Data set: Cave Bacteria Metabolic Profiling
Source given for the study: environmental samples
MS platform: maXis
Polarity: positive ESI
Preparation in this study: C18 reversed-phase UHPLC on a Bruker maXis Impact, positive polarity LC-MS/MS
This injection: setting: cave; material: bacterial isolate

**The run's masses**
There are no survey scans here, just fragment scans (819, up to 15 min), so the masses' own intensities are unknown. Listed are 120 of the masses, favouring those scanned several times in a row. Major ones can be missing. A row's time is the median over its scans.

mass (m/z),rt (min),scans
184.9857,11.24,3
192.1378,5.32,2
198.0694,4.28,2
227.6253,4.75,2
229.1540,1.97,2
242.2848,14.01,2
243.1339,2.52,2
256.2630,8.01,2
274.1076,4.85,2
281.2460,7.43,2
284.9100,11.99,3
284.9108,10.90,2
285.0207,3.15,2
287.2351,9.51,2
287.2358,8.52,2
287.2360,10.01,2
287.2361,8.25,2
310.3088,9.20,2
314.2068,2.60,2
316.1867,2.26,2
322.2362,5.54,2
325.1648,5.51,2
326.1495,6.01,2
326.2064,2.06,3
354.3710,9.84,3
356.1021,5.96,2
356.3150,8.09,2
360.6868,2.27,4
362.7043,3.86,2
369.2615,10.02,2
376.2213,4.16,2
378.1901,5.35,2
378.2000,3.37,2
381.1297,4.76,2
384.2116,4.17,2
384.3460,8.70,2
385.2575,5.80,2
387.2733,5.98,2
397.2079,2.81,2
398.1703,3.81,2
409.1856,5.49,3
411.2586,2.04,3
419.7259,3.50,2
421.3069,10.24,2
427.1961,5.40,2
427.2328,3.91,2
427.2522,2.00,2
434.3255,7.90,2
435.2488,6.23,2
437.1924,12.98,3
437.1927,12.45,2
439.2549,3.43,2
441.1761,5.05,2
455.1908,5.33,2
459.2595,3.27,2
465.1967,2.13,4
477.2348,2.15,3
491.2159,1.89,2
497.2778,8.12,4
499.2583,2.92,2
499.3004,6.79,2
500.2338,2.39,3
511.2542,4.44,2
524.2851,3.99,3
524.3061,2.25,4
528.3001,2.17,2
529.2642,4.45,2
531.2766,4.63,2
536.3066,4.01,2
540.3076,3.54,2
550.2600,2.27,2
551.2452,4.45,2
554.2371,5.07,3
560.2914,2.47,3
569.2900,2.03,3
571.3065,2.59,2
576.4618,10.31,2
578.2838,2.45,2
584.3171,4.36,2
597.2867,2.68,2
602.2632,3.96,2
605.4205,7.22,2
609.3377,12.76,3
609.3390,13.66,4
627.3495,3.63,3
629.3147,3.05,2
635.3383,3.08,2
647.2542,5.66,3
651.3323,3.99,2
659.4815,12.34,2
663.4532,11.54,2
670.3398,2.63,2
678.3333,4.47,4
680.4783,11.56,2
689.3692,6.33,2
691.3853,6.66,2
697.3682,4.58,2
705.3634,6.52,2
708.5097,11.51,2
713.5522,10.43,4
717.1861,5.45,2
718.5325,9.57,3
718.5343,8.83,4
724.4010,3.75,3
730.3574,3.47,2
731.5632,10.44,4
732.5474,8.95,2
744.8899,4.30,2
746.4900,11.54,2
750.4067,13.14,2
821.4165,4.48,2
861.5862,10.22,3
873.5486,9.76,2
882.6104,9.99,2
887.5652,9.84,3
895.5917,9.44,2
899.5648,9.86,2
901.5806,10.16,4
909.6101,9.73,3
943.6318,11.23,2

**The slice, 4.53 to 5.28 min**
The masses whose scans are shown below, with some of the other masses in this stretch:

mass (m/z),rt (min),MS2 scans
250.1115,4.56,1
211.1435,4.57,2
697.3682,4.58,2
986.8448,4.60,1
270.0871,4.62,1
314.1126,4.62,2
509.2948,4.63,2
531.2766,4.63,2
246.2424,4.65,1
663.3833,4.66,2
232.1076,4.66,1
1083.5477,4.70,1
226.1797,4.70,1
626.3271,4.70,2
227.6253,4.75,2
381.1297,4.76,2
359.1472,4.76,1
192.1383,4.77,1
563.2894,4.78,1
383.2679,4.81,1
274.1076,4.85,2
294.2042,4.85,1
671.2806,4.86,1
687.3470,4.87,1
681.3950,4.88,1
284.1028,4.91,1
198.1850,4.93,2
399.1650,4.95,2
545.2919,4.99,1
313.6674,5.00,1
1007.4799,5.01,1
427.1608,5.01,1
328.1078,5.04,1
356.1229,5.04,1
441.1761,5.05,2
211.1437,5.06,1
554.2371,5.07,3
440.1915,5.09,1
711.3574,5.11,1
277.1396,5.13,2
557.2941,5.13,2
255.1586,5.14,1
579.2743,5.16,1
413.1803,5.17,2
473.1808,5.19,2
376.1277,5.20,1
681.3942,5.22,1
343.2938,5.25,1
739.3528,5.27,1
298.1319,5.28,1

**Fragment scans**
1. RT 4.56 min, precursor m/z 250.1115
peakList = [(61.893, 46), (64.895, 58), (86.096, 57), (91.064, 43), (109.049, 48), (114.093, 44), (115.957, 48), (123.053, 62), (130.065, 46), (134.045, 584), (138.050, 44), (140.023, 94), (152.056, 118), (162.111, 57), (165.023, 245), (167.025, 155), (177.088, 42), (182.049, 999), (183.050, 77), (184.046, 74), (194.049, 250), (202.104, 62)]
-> Ion C11H16N5S+, likely [M+H]+ of C11H15N5S; structure open. Likely class: Imidazopyrimidines.
Candidates for C11H15N5S [M+H]+, with the chance of each: 0.34 N-(3-methylbut-2-enyl)-2-methylsulfanyl-7H-purin-6-amine, CSc1nc(NCC=C(C)C)c2[nH]cnc2n1 | 0.66 other
Peaks: 86.096 = C5H12N+ | 109.049 = C4H5N4+ | 130.065 = C9H8N+ | 134.045 = C5H4N5+ | 165.023 = C6H5N4S+ loss of C5H11N | 182.049 = C6H8N5S+ loss of C5H8 | 194.049 = C7H8N5S+ loss of C4H8

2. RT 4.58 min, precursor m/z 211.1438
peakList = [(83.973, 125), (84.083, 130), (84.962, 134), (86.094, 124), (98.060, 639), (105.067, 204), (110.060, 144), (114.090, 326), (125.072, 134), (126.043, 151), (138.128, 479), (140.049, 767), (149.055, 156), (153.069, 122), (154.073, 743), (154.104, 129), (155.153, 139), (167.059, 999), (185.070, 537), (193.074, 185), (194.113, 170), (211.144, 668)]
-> Best ion formula, uncertain: C11H19N2O2+. Much of the strong signal is not assigned to this ion.

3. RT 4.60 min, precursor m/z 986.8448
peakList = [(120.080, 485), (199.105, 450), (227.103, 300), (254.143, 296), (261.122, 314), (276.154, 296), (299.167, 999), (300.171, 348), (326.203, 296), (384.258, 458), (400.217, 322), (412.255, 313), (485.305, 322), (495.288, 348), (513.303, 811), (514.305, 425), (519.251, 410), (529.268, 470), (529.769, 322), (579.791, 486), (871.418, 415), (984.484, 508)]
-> Unknown.

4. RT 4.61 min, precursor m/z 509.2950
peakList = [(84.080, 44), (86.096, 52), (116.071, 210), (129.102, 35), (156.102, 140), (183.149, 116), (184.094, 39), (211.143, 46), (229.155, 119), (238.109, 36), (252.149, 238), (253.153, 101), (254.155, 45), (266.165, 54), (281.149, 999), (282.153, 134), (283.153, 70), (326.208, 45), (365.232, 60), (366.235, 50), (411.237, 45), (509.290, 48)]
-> Ion C25H41N4O7+, likely [M+H]+ of C25H40N4O7; structure open. Likely class: Polypeptides.
Peaks: 84.080 = C5H10N+ | 86.096 = C5H12N+ | 116.071 = C5H10NO2+ | 156.102 = C8H14NO2+ | 183.149 = C10H19N2O+ | 211.143 = C11H19N2O2+ | 229.155 = C11H21N2O3+ | 252.149 = C16H18N3+ | 266.165 = C17H20N3+

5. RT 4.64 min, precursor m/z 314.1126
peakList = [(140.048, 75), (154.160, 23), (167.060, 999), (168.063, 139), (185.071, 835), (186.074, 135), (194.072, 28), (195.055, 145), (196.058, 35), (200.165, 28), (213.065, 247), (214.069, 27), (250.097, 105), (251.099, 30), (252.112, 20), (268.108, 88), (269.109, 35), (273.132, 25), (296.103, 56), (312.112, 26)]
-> Tentatively CC(O)C(NC(=O)c1cc2c(cn1)[nH]c1ccccc12)C(=O)O (C16H15N3O4, [M+H]+).
Candidates for C16H15N3O4 [M+H]+, with the chance of each: 0.61 CC(O)C(NC(=O)c1cc2c(cn1)[nH]c1ccccc12)C(=O)O | 0.04 CC(O)C(NC(=O)c1nccc2c1[nH]c1ccccc12)C(=O)O (in silico) | 0.35 other
Peaks: 140.048 = C10H6N+ | 167.060 = C11H7N2+ | 185.071 = C11H9N2O+ | 195.055 = C12H7N2O+ | 213.065 = C12H9N2O2+ | 250.097 = C15H12N3O+ loss of CH2O2 + H2O | 268.108 = C15H14N3O2+ loss of CH2O2 | 296.103 = C16H14N3O3+ loss of H2O

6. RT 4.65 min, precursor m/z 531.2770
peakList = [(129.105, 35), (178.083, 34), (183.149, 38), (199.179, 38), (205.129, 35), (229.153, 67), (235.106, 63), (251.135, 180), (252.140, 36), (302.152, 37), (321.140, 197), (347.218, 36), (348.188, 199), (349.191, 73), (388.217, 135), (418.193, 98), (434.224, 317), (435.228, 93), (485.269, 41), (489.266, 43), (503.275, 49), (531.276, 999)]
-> Appears at about the same time as scan 4, and together they fit one molecule, C25H40N4O7, as [M+H]+ there and [M+Na]+ here. The ion is then C25H40N4NaO7+.
Peaks: 183.149 = C10H19N2O+ | 199.179 = C11H23N2O+ | 205.129 = C7H17N4O3+ | 302.152 = C16H20N3O3+ | 485.269 = C24H38N4NaO5+ loss of CH2O2 | 489.266 = C23H38N4NaO6+ loss of C2H2O | 531.276 = C25H40N4NaO7+ (precursor)

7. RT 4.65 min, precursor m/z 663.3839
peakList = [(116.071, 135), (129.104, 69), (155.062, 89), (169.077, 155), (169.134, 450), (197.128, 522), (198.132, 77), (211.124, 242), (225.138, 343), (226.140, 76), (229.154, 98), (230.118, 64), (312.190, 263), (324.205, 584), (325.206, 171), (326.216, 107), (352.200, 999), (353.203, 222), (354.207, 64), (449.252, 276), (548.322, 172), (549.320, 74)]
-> By mass alone: 129.104 C6H13N2O+, 116.071 C5H10NO2+.

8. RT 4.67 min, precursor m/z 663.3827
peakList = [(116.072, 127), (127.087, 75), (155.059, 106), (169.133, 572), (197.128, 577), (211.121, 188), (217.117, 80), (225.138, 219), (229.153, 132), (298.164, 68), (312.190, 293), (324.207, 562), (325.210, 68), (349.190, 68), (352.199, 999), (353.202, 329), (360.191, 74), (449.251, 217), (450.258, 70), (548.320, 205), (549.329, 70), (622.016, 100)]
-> By mass alone: 116.072 C5H10NO2+.

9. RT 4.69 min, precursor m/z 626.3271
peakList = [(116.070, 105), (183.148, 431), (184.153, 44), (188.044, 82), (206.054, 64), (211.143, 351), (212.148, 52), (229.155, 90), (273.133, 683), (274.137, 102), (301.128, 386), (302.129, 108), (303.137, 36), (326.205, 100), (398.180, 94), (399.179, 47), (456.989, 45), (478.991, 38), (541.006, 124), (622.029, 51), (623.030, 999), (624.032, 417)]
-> Ion C31H44N7O7+, likely [M+H]+ of C31H43N7O7; structure open.
Peaks: 116.070 = C5H10NO2+ | 183.148 = C10H19N2O+ | 211.143 = C11H19N2O2+ | 229.155 = C11H21N2O3+

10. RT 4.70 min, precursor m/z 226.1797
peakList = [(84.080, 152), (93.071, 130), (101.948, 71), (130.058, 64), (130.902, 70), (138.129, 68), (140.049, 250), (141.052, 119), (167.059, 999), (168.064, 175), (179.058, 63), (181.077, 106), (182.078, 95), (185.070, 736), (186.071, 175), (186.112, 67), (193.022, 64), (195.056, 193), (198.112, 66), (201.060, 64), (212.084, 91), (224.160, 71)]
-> By mass alone: 138.129 C9H16N+, 93.071 C7H9+, 84.080 C5H10N+. Possible markers: 84.080 (lysine or pipecolate immonium).

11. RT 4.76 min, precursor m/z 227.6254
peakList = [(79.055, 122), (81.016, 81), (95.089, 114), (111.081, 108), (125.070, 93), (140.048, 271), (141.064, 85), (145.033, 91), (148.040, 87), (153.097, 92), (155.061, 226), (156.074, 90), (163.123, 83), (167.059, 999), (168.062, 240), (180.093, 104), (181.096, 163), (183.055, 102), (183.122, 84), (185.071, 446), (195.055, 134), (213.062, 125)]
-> Unassigned.

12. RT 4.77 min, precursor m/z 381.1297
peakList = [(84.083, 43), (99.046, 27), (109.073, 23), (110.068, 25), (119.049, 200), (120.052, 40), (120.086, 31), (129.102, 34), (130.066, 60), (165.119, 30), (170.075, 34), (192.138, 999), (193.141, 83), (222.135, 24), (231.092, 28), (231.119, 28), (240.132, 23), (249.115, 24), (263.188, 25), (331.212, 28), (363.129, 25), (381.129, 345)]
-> Best ion formula, uncertain: C20H22NaO6+. This ion alone may not settle the call. Much of the strong signal is not assigned to this ion.

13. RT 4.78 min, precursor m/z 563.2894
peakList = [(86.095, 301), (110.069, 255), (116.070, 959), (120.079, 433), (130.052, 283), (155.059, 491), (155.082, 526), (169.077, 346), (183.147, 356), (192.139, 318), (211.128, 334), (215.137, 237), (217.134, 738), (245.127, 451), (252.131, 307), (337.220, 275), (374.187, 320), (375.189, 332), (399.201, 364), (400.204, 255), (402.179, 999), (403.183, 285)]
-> By mass alone: 116.070 C5H10NO2+, 86.095 C5H12N+. Possible markers: 86.095 (leucine or isoleucine immonium).

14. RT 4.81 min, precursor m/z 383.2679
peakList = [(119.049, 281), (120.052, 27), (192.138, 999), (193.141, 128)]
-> The ion is C24H35N2O2+. Likely class: Benzene and substituted derivatives.
Peaks: 119.049 = C8H7O+ | 192.138 = C12H18NO+

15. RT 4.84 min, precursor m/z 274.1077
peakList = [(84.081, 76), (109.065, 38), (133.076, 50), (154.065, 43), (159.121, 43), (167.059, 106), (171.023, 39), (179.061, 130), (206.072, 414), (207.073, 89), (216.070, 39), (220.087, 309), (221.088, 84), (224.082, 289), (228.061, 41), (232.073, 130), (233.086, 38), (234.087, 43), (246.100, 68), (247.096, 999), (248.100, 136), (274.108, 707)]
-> Best ion formula, uncertain: C16H12N5+. This scan alone may not settle the call.
Peaks: 154.065 = C11H8N+ | 167.059 = C11H7N2+ | 179.061 = C12H7N2+ loss of C4H5N3 | 206.072 = C13H8N3+ loss of C3H4N2 | 220.087 = C14H10N3+ loss of C2H2N2 | 247.096 = C15H11N4+ loss of HCN | 274.108 = C16H12N5+ (precursor)

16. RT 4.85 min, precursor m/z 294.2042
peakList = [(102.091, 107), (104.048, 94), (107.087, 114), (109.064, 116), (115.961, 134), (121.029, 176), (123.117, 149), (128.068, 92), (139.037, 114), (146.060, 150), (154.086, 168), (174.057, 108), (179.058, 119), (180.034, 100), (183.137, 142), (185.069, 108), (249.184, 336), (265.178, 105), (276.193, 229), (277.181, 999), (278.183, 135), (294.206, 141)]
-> Best ion formula, uncertain: C17H28NO3+.
Peaks: 102.091 = C5H12NO+ | 104.048 = C7H6N+ | 107.087 = C8H11+ | 109.064 = C7H9O+ | 121.029 = C7H5O2+ | 123.117 = C9H15+ | 139.037 = C7H7O3+ | 146.060 = C9H8NO+ | 154.086 = C8H12NO2+ | 183.137 = C11H19O2+ | 249.184 = C16H25O2+ loss of CH3NO | 265.178 = C16H25O3+ loss of CH3N | 276.193 = C17H26NO2+ loss of H2O | 277.181 = C17H25O3+ loss of NH3 | 294.206 = C17H28NO3+ (precursor)

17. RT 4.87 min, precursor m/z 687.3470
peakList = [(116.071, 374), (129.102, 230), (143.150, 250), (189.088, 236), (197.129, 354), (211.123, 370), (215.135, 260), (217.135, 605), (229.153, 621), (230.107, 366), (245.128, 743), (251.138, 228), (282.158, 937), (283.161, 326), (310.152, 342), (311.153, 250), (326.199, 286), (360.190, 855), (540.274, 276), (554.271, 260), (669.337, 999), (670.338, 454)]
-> Precursor loses H2O to 669.337. By mass alone: 116.071 C5H10NO2+. Tentative formulas, best first: C36H51N2O11+, score 0.12.

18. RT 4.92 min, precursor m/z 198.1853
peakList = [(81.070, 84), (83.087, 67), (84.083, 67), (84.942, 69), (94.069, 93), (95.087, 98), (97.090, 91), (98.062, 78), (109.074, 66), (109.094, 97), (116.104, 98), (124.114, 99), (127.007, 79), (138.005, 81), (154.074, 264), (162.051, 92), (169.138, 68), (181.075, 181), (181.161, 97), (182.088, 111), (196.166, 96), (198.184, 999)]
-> Best ion formula, uncertain: C12H24NO+.

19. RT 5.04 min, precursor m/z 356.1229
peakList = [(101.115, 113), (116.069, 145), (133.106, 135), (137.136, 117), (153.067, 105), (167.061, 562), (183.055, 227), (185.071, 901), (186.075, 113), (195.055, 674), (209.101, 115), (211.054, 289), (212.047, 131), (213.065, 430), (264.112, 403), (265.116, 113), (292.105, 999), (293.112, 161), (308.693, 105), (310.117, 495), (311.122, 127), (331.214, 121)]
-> Ion C18H18N3O5+, likely [M+H]+ of C18H17N3O5; structure open.
Candidates for C18H17N3O5 [M+H]+, with the chance of each: 0.21 CC(C)C(NC(=O)c1nc(C(=O)O)cc2c1[nH]c1ccccc12)C(=O)O (in silico) | 0.79 other
Peaks: 116.069 = C5H10NO2+ | 153.067 = C7H9N2O2+ | 167.061 = C11H7N2+ | 183.055 = C11H7N2O+ | 185.071 = C11H9N2O+ | 195.055 = C12H7N2O+ | 213.065 = C12H9N2O2+ | 264.112 = C16H14N3O+ loss of C2H4O4 | 310.117 = C17H16N3O3+ loss of CH2O2

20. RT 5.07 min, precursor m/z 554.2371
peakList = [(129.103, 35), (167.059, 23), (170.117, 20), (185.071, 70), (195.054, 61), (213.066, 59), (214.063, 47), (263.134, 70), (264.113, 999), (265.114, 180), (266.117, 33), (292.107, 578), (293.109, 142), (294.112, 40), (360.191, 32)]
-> Best ion formula, uncertain: C31H32N5O5+.
Peaks: 185.071 = C11H9N2O+ | 213.066 = C12H9N2O2+ | 263.134 = C9H19N4O5+ | 264.113 = C16H14N3O+

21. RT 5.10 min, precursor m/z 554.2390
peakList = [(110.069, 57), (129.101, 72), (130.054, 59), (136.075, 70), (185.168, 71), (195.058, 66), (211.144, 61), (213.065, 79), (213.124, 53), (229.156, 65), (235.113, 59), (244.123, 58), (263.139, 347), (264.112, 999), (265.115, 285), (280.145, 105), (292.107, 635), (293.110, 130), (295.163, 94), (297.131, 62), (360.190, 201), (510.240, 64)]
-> Best ion formula, uncertain: C31H32N5O5+.
Peaks: 110.069 = C5H8N3+ | 129.101 = C6H13N2O+ | 136.075 = C8H10NO+ | 211.144 = C11H19N2O2+ | 213.065 = C12H9N2O2+ | 213.124 = C10H17N2O3+ | 235.113 = C17H15O+ | 263.139 = C14H19N2O3+ | 264.112 = C16H14N3O+ | 280.145 = C17H18N3O+ | 295.163 = C15H23N2O4+ | 360.190 = C19H26N3O4+

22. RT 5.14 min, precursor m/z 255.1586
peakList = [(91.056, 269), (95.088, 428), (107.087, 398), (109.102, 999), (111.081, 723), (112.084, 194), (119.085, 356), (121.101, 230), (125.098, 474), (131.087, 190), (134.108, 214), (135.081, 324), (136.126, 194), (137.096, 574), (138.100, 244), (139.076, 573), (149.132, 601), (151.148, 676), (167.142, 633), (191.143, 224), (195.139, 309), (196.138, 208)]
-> The ion is C14H23O4+.
Peaks: 107.087 = C8H11+ | 109.102 = C8H13+ | 111.081 = C7H11O+ | 119.085 = C9H11+ | 121.101 = C9H13+ | 125.098 = C8H13O+ | 131.087 = C10H11+ | 135.081 = C9H11O+ | 137.096 = C9H13O+ | 139.076 = C8H11O2+ | 149.132 = C11H17+ | 151.148 = C11H19+ | 167.142 = C11H19O+ loss of C3H4O3 | 191.143 = C13H19O+ loss of CH2O2 + H2O | 195.139 = C12H19O2+ loss of C2H4O2

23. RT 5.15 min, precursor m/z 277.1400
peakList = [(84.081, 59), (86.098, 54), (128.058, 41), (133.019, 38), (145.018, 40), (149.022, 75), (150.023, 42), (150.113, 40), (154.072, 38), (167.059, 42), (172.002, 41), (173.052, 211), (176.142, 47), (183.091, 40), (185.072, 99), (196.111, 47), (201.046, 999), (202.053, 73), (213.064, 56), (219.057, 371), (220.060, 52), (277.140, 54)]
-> Best ion formula, uncertain: C14H22NaO4+. This ion alone may not settle the call. Much of the strong signal is not assigned to this ion.

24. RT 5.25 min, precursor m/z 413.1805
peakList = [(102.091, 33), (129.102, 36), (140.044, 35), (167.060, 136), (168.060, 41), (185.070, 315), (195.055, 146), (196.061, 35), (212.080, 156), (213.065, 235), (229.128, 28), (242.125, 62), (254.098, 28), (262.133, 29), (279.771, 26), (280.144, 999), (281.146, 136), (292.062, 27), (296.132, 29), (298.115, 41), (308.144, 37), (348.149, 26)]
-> Ion C21H25N4O5+, likely [M+H]+ of C21H24N4O5; structure open. Likely class: Carboxylic acids and derivatives.
Peaks: 167.060 = C11H7N2+ | 168.060 = C3H10N3O5+ | 185.070 = C11H9N2O+ | 195.055 = C12H7N2O+ | 212.080 = C12H10N3O+ | 213.065 = C12H9N2O2+ | 280.144 = C17H18N3O+ | 298.115 = C16H16N3O3+

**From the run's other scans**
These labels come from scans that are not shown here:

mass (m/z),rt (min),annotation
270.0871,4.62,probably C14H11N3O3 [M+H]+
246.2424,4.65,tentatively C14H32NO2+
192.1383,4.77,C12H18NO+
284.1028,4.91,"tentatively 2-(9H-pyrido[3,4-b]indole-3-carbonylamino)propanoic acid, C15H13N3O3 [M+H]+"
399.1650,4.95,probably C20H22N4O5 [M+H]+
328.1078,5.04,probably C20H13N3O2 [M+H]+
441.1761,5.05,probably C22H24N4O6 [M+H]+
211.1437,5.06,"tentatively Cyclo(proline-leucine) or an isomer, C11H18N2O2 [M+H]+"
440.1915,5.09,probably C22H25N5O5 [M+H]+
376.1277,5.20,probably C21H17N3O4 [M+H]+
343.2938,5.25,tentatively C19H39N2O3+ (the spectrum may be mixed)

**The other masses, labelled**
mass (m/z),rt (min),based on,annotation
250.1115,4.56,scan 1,probably C11H15N5S [M+H]+
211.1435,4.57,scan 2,tentatively C11H19N2O2+ (the spectrum may be mixed)
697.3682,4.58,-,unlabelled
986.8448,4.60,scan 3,unlabelled
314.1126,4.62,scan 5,"tentatively CC(O)C(NC(=O)c1cc2c(cn1)[nH]c1ccccc12)C(=O)O, C16H15N3O4 [M+H]+"
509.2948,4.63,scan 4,probably C25H40N4O7 [M+H]+
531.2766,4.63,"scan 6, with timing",probably [M+Na]+ of the molecule that gives 509.2948 (C25H40N4O7)
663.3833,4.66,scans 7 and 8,unlabelled
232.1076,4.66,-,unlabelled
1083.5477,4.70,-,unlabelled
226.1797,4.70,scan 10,unlabelled
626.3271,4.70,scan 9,probably C31H43N7O7 [M+H]+
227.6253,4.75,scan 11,unlabelled
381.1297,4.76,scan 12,tentatively C20H22NaO6+ (the spectrum may be mixed)
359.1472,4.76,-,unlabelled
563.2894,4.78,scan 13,unlabelled
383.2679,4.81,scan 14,C24H35N2O2+
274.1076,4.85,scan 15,tentatively C16H12N5+
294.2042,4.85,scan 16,tentatively C17H28NO3+
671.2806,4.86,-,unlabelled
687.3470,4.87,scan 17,unlabelled
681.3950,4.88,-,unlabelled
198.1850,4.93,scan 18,tentatively C12H24NO+
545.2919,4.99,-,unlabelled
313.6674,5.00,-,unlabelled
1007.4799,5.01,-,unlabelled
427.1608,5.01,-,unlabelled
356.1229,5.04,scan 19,probably C18H17N3O5 [M+H]+
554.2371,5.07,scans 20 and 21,tentatively C31H32N5O5+
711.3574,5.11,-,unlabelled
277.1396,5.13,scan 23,tentatively C14H22NaO4+ (the spectrum may be mixed)
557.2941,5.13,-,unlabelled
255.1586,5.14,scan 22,C14H23O4+
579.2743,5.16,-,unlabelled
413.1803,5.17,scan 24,probably C21H24N4O5 [M+H]+
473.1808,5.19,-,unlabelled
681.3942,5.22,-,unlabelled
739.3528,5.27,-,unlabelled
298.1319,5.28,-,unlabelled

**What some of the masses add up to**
- At 4.63 min, 2 masses probably come from one molecule, C25H40N4O7: 509.2948 [M+H]+ and 531.2766 [M+Na]+.